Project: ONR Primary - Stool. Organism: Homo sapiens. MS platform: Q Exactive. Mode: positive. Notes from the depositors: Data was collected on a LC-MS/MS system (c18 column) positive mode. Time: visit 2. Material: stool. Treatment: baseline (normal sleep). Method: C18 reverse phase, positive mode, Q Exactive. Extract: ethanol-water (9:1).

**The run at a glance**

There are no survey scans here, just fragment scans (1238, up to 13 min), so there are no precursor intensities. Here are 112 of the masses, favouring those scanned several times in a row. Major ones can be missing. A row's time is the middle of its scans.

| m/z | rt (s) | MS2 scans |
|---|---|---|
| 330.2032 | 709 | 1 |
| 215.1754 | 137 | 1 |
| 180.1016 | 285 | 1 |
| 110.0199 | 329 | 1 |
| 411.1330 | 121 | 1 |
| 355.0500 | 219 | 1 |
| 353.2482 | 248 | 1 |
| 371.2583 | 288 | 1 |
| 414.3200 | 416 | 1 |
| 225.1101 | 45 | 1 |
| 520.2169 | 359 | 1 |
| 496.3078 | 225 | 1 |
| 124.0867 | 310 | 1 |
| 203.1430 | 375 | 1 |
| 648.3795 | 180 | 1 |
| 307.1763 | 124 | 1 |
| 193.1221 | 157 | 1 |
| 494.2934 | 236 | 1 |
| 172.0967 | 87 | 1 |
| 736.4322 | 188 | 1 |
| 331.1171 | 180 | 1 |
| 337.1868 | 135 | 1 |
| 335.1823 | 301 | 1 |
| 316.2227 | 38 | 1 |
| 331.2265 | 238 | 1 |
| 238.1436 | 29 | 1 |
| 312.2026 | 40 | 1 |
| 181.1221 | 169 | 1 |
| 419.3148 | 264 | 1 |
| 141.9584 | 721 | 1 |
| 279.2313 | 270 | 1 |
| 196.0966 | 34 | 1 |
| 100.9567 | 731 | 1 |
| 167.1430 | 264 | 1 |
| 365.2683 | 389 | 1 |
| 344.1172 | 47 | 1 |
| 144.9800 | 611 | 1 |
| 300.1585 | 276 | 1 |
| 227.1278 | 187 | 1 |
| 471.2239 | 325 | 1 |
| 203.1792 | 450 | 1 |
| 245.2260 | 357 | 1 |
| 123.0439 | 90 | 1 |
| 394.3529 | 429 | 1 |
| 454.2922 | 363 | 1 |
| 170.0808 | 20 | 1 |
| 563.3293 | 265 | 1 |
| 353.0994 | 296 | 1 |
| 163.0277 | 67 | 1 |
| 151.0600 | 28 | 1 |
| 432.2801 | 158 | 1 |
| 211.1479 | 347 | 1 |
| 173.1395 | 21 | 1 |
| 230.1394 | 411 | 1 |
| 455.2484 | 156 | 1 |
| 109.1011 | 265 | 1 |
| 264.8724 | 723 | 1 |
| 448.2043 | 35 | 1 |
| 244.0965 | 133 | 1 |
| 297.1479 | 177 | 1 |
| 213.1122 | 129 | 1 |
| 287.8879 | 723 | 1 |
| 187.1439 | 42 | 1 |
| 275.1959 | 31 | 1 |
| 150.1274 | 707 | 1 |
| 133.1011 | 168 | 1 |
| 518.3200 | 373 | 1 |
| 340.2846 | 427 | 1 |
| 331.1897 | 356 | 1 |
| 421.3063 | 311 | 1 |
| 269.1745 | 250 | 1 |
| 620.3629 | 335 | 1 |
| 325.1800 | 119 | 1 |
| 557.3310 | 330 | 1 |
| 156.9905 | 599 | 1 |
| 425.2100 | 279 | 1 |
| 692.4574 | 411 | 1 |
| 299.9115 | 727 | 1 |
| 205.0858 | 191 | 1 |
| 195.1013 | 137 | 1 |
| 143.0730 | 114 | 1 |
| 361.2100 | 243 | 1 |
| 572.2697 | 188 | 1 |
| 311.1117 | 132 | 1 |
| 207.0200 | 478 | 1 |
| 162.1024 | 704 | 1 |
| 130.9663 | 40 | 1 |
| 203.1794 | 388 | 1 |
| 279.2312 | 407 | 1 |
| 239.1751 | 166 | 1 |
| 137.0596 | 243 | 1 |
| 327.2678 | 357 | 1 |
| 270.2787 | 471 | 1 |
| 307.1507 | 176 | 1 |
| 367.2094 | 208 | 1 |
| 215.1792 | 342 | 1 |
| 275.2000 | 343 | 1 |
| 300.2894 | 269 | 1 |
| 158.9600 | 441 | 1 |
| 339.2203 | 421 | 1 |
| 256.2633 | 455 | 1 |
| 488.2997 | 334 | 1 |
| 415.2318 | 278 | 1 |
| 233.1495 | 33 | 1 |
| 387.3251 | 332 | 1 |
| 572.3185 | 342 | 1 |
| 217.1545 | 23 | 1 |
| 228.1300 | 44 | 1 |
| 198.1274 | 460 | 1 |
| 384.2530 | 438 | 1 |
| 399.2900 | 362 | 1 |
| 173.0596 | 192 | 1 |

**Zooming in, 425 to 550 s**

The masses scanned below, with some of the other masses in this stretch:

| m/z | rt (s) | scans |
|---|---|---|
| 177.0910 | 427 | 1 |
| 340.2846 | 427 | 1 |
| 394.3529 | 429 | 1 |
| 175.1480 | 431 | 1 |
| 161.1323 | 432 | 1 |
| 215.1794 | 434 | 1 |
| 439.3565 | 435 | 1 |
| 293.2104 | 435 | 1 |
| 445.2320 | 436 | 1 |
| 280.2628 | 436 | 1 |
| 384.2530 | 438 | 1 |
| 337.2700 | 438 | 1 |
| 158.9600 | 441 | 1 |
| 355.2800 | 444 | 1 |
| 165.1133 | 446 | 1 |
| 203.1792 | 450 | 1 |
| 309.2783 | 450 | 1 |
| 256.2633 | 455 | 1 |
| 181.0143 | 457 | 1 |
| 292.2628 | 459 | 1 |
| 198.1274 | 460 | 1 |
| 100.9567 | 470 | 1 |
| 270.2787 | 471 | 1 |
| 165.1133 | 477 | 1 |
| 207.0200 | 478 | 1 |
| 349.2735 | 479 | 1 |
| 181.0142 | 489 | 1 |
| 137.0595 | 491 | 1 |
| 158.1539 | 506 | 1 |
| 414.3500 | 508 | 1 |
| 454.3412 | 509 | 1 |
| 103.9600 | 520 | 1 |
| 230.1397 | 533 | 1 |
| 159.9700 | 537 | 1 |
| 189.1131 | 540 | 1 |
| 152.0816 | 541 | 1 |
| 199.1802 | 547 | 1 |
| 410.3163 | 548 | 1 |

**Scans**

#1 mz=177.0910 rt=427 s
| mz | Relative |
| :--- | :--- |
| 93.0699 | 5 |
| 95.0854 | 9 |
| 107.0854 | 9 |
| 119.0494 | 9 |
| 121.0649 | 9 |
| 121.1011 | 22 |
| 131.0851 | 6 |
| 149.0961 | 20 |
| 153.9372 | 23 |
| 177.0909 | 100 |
The ion is C11H13O2+. Possibly formed in the source. Estimated probability 1.00.
Peak assignments:
- m/z 93.0699 C7H9+ (loss of C4H4O2)
- m/z 95.0854 C7H11+ (loss of C4H2O2)
- m/z 107.0854 C8H11+ (loss of C3H2O2)
- m/z 119.0494 C8H7O+ (loss of C3H6O)
- m/z 121.0649 C8H9O+ (loss of C3H4O)
- m/z 121.1011 C9H13+ (loss of C2O2)
- m/z 131.0851 C10H11+ (loss of CH2O2)
- m/z 149.0961 C10H13O+ (loss of CO)
- m/z 177.0909 C11H13O2+ precursor

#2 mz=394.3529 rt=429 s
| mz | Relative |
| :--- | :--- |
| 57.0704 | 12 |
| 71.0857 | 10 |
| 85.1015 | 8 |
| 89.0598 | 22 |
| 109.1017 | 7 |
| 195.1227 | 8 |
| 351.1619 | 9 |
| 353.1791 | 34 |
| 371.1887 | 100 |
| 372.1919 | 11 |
Likely formula C21H44O5 ([M+NH4]+, ion C21H48NO5+). Some main peaks are unassigned, so the spectrum may be mixed.

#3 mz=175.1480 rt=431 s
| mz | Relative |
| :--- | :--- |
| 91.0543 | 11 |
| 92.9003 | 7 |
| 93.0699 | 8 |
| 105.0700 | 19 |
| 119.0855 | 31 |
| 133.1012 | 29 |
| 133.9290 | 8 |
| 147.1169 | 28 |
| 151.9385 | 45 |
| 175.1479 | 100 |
The ion is C13H19+. Estimated probability 1.00.
Peak assignments:
- m/z 91.0543 C7H7+ (loss of C6H12)
- m/z 93.0699 C7H9+ (loss of C6H10)
- m/z 105.0700 C8H9+ (loss of C5H10)
- m/z 119.0855 C9H11+ (loss of C4H8)
- m/z 133.1012 C10H13+ (loss of C3H6)
- m/z 147.1169 C11H15+ (loss of C2H4)
- m/z 175.1479 C13H19+ precursor

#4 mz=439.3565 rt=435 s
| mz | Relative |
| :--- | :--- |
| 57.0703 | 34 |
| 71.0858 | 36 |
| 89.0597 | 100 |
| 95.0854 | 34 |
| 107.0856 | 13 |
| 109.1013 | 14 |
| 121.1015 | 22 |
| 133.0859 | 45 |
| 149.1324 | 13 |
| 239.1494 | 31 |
The ion is C30H47O2+. Estimated probability 0.97.
Peak assignments:
- m/z 57.0703 C4H9+
- m/z 71.0858 C5H11+
- m/z 95.0854 C7H11+
- m/z 107.0856 C8H11+
- m/z 109.1013 C8H13+
- m/z 121.1015 C9H13+
- m/z 149.1324 C11H17+

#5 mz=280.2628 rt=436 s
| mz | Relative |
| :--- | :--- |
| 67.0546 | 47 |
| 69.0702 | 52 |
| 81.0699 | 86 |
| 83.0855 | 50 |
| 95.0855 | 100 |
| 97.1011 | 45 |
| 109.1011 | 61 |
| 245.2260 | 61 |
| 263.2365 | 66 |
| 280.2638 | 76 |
The ion is C18H34NO+. Estimated probability 1.00.
Peak assignments:
- m/z 67.0546 C5H7+
- m/z 69.0702 C5H9+
- m/z 81.0699 C6H9+ (loss of C12H25NO)
- m/z 83.0855 C6H11+ (loss of C12H23NO)
- m/z 95.0855 C7H11+ (loss of C11H23NO)
- m/z 97.1011 C7H13+ (loss of C11H21NO)
- m/z 109.1011 C8H13+ (loss of C10H21NO)
- m/z 245.2260 C18H29+ (loss of H2O + NH3)
- m/z 263.2365 C18H31O+ (loss of NH3)
- m/z 280.2638 C18H34NO+ precursor

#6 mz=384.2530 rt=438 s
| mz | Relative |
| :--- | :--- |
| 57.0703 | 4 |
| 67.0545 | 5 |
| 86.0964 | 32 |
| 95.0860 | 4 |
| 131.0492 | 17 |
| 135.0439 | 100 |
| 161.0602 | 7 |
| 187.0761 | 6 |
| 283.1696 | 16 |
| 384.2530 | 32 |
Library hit: guineensine; C24H33NO3; [M+H]+; CC(C)CNC(=O)C=CC=CCCCCCCC=Cc1ccc2c(c1)OCO2. Branching and double-bond position are not determined by this spectrum.
Peak assignments:
- m/z 57.0703 C4H9+
- m/z 67.0545 C5H7+
- m/z 86.0964 C5H12N+
- m/z 95.0860 C7H11+
- m/z 131.0492 C9H7O+
- m/z 135.0439 C8H7O2+
- m/z 161.0602 C10H9O2+
- m/z 187.0761 C12H11O2+ (loss of C12H23NO)
- m/z 283.1696 C19H23O2+ (loss of C5H11NO)
- m/z 384.2530 C24H34NO3+ precursor

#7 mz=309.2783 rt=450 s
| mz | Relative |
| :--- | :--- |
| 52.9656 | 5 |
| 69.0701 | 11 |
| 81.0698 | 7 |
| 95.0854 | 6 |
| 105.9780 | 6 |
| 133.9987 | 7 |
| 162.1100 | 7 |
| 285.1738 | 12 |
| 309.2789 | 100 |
The ion is C20H37O2+.

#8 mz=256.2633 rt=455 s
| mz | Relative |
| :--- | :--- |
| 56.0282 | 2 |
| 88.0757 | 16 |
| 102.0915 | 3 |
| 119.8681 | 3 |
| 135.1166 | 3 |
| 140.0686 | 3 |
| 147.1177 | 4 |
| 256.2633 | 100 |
Likely formula C16H33NO ([M+H]+, ion C16H34NO+). Estimated probability 0.95.
Peak assignments:
- m/z 88.0757 C4H10NO+ (loss of C12H24)
- m/z 102.0915 C5H12NO+ (loss of C11H22)
- m/z 135.1166 C10H15+
- m/z 256.2633 C16H34NO+ precursor

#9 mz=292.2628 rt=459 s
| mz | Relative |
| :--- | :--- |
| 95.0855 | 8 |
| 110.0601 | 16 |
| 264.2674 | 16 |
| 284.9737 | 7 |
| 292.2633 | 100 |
Likely formula C19H33NO ([M+H]+, ion C19H34NO+). Estimated probability 0.71.
Chance of each structure for C19H33NO [M+H]+:
- 0.27 Mycalazal 14, CCCCCCCCCCCCCCc1ccc(C=O)[nH]1
- 0.06 4-tetradecyl-1H-pyrrole-2-carbaldehyde, CCCCCCCCCCCCCCc1c[nH]c(C=O)c1
- 0.67 something else
Peak assignments:
- m/z 95.0855 C7H11+ (loss of C12H23NO)
- m/z 110.0601 C6H8NO+ (loss of C13H26)
- m/z 292.2633 C19H34NO+ precursor

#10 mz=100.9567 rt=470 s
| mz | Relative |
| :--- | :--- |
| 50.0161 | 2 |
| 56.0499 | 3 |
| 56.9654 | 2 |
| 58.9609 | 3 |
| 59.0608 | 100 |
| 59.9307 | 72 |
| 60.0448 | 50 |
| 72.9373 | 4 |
Unknown.

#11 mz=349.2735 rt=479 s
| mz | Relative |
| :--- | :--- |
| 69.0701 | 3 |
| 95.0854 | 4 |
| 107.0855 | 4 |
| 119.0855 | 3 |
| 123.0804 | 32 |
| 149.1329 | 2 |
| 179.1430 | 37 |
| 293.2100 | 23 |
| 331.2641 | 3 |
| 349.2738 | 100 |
The ion is C22H37O3+. Estimated probability 0.99.
Peak assignments:
- m/z 69.0701 C5H9+
- m/z 95.0854 C7H11+
- m/z 107.0855 C8H11+
- m/z 119.0855 C9H11+
- m/z 123.0804 C8H11O+
- m/z 149.1329 C11H17+
- m/z 179.1430 C12H19O+ (loss of C10H18O2)
- m/z 293.2100 C18H29O3+ (loss of C4H8)
- m/z 331.2641 C22H35O2+ (loss of H2O)
- m/z 349.2738 C22H37O3+ precursor

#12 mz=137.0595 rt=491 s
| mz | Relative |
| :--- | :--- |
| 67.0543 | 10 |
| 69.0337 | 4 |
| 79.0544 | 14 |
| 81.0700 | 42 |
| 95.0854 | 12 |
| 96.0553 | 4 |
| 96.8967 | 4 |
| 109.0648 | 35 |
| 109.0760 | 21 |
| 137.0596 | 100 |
Best ion formula, uncertain: C8H9O2+. The call may need more than this one scan. Estimated probability 0.84.
Peak assignments:
- m/z 67.0543 C5H7+ (loss of C3H2O2)
- m/z 69.0337 C4H5O+ (loss of C4H4O)
- m/z 79.0544 C6H7+ (loss of C2H2O2)
- m/z 81.0700 C6H9+ (loss of C2O2)
- m/z 109.0648 C7H9O+ (loss of CO)
- m/z 137.0596 C8H9O2+ precursor

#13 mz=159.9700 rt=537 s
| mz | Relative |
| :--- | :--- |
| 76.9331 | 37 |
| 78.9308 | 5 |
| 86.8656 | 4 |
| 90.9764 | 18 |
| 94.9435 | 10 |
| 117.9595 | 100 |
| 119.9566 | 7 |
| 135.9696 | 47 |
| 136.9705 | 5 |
Likely inorganic or metal-containing ion. Estimated probability 0.80.

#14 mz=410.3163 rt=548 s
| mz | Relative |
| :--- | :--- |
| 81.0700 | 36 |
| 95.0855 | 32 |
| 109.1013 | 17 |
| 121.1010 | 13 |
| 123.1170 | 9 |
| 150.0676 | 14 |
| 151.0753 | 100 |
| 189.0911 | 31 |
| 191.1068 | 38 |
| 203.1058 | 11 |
By mass alone: 123.1170 C9H15+, 121.1010 C9H13+, 109.1013 C8H13+, 95.0855 C7H11+, 81.0700 C6H9+.

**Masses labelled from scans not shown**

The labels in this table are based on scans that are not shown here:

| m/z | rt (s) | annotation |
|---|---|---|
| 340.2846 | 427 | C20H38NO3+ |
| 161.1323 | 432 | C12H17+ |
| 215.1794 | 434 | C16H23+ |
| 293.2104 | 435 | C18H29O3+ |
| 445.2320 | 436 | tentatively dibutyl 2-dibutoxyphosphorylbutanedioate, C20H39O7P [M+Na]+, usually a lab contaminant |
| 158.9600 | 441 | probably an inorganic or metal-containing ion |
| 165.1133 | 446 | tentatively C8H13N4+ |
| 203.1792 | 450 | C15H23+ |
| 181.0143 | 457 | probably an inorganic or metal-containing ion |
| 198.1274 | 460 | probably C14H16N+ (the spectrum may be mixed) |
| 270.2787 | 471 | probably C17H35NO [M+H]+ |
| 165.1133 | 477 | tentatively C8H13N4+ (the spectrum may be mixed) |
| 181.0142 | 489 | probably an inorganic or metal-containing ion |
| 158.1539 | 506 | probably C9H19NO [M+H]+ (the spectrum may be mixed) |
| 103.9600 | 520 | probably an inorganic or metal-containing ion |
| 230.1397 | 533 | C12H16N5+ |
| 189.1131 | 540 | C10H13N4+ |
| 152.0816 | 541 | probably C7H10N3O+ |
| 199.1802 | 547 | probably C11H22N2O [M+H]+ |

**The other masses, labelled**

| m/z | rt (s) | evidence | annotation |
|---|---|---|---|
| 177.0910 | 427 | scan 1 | C11H13O2+ |
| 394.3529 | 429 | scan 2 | probably C21H44O5 [M+NH4]+ (the spectrum may be mixed), in a PEG-type series, so probably a contaminant |
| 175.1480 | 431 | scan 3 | C13H19+ |
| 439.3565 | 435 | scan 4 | C30H47O2+ |
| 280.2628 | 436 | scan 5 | C18H34NO+ |
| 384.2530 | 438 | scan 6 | putatively guineensine or an isomer, C24H33NO3 [M+H]+ |
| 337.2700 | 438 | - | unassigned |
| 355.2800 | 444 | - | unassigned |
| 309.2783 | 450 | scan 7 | probably C20H37O2+ |
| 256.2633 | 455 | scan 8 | probably C16H33NO [M+H]+ |
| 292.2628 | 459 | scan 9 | probably C19H33NO [M+H]+ |
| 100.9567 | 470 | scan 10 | unassigned |
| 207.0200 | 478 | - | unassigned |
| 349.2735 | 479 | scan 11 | C22H37O3+ |
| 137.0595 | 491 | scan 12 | tentatively C8H9O2+ |
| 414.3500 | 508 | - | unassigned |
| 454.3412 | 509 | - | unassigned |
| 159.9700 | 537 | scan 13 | probably an inorganic or metal-containing ion |
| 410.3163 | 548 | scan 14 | unassigned |